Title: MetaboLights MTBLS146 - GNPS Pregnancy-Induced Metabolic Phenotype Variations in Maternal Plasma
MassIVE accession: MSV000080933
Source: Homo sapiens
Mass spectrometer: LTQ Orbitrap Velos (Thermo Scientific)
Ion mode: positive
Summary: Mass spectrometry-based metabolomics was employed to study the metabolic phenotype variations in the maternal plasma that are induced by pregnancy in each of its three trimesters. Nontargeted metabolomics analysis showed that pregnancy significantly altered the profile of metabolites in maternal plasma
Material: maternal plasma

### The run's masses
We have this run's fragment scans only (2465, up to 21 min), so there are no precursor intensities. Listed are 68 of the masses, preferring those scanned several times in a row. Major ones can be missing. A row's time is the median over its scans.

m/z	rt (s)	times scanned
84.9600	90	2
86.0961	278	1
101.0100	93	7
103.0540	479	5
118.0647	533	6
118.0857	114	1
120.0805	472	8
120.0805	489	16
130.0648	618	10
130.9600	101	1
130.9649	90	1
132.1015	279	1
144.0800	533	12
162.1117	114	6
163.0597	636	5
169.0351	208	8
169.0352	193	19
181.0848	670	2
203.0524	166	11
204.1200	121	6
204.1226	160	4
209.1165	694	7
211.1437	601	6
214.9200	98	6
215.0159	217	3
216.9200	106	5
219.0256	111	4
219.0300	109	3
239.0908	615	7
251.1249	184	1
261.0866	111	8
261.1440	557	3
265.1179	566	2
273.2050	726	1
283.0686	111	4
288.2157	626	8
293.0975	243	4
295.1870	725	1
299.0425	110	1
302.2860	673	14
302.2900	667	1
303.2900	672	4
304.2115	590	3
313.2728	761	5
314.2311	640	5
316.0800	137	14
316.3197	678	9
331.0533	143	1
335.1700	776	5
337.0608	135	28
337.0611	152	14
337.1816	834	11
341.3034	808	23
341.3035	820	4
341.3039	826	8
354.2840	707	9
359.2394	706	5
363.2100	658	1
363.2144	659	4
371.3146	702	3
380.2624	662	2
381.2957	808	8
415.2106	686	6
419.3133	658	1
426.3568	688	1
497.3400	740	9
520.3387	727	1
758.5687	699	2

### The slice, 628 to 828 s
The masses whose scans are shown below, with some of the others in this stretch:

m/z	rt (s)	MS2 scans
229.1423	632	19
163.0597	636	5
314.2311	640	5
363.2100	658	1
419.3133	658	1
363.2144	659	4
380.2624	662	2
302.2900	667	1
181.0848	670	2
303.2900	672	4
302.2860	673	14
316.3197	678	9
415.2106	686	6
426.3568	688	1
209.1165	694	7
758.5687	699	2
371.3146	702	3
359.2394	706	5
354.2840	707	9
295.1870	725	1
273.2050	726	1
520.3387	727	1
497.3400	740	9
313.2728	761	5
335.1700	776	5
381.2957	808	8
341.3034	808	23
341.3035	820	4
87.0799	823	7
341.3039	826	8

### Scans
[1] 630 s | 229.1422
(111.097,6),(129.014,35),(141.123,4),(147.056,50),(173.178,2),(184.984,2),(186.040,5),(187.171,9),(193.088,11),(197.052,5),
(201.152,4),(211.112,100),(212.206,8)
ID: Ion formula C12H21O4+; adduct and structure open. A better scan would help confirm this. Some main peaks are unassigned, so the spectrum may be mixed.

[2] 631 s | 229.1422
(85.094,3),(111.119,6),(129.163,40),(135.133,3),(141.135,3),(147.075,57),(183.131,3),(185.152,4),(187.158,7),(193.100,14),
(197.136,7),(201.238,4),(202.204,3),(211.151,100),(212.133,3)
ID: Ion formula probably C12H21O4+. A better scan would help confirm this. Some main peaks are unassigned, so the spectrum may be mixed.

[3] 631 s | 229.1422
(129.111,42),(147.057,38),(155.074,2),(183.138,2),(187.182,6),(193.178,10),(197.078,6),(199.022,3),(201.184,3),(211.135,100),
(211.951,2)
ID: Ion C12H21O4+, likely [M+H]+ of C12H20O4; structure open.

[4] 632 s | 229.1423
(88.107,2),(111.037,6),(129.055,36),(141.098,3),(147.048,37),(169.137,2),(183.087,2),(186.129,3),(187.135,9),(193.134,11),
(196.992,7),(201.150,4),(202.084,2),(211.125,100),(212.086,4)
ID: Ion formula probably C12H21O4+. A better scan would help confirm this. Some main peaks are unassigned, so the spectrum may be mixed.

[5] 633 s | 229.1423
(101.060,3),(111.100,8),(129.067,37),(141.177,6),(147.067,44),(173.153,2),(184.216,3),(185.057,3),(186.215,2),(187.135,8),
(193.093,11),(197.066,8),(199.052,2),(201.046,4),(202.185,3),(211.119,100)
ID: Ion formula probably C12H21O4+. A better scan would help confirm this. Some main peaks are unassigned, so the spectrum may be mixed.

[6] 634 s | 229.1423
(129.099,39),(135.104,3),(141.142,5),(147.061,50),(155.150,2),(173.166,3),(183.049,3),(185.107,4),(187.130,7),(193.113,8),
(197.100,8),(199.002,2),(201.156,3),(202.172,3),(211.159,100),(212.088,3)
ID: Ion formula C12H21O4+; adduct and structure open. A better scan would help confirm this. Some main peaks are unassigned, so the spectrum may be mixed.

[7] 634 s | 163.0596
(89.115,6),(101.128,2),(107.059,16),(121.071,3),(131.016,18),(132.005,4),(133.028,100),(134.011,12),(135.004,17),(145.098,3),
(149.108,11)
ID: Ion formula probably C6H11O5+. A better scan would help confirm this. Some main peaks are unassigned, so the spectrum may be mixed.

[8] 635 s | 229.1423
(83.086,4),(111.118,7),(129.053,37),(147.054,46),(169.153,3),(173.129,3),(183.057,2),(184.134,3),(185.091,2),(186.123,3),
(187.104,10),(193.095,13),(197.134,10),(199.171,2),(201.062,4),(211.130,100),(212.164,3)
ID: Ion formula C12H21O4+; adduct and structure open. A better scan would help confirm this.

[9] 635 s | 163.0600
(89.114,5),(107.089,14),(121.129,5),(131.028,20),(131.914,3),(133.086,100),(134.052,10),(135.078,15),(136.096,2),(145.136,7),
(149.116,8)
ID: Ion formula probably C6H11O5+. A better scan would help confirm this. Some main peaks are unassigned, so the spectrum may be mixed.

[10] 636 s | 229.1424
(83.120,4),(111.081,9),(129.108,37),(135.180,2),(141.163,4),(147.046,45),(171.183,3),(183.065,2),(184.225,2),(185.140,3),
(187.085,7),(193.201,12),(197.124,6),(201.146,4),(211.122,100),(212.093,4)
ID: Ion formula probably C12H21O4+. A better scan would help confirm this. Some main peaks are unassigned, so the spectrum may be mixed.

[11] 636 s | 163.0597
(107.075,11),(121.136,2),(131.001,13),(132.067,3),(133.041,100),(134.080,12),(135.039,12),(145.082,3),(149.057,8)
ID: Ion formula probably C6H11O5+. A better scan would help confirm this. Some main peaks are unassigned, so the spectrum may be mixed.

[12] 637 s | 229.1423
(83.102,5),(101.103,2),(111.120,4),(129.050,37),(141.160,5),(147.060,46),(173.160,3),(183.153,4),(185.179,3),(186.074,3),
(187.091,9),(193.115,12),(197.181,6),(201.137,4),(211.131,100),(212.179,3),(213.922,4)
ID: Ion C12H21O4+, likely [M+H]+ of C12H20O4; structure open.
Annotated peaks: 211.131 C12H19O3+ loss of H2O

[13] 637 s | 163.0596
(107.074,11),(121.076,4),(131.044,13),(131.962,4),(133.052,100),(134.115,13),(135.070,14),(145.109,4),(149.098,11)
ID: Ion formula probably C6H11O5+. A better scan would help confirm this.

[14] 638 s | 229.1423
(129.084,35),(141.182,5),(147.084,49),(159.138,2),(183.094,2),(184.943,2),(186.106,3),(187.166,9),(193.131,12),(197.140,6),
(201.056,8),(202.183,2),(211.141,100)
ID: Ion formula probably C12H21O4+. Some main peaks are unassigned, so the spectrum may be mixed.

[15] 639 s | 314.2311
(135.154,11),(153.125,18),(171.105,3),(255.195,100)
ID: Ion formula probably C17H32NO4+. A better scan would help confirm this.
Annotated peaks: 255.195 C15H27O3+ loss of C2H5NO

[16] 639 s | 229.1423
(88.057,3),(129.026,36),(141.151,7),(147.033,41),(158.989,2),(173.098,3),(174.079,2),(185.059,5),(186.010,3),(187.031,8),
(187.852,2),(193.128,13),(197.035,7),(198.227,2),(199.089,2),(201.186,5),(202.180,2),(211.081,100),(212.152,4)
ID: Ion formula probably C12H21O4+. A better scan would help confirm this. Some main peaks are unassigned, so the spectrum may be mixed.

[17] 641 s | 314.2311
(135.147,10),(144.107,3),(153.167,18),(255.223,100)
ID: Ion formula probably C17H32NO4+. A better scan would help confirm this. Some main peaks are unassigned, so the spectrum may be mixed.

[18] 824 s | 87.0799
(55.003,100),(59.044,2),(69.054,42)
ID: Ion formula probably C5H11O+. A better scan would help confirm this. Some main peaks are unassigned, so the spectrum may be mixed.

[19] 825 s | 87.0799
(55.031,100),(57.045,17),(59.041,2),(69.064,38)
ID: Ion formula C5H11O+; adduct and structure open. A better scan would help confirm this. Some main peaks are unassigned, so the spectrum may be mixed.

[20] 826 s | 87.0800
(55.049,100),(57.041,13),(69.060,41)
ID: Ion formula C5H11O+; adduct and structure open. A better scan would help confirm this. Some main peaks are unassigned, so the spectrum may be mixed.

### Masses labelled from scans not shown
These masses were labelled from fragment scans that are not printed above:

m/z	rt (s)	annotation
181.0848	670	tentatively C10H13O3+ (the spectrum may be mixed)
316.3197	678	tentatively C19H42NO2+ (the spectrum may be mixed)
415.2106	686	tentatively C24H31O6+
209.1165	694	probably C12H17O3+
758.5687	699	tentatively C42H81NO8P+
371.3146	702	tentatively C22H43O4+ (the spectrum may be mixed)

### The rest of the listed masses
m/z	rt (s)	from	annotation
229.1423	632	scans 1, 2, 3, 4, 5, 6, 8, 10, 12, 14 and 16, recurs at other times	probably C12H20O4 [M+H]+ (perhaps background, or a peak's tail)
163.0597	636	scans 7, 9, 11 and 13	tentatively C6H11O5+ (the spectrum may be mixed)
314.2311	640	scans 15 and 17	tentatively C17H32NO4+
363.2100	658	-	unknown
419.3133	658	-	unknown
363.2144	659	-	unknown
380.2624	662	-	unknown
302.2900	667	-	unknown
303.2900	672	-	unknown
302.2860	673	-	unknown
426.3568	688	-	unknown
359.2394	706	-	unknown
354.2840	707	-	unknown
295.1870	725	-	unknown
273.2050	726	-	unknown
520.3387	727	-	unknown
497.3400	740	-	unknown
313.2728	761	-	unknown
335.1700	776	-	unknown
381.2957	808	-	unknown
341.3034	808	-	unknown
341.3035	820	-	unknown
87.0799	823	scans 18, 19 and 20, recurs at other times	tentatively C5H11O+ (the spectrum may be mixed) (perhaps background, or a peak's tail)
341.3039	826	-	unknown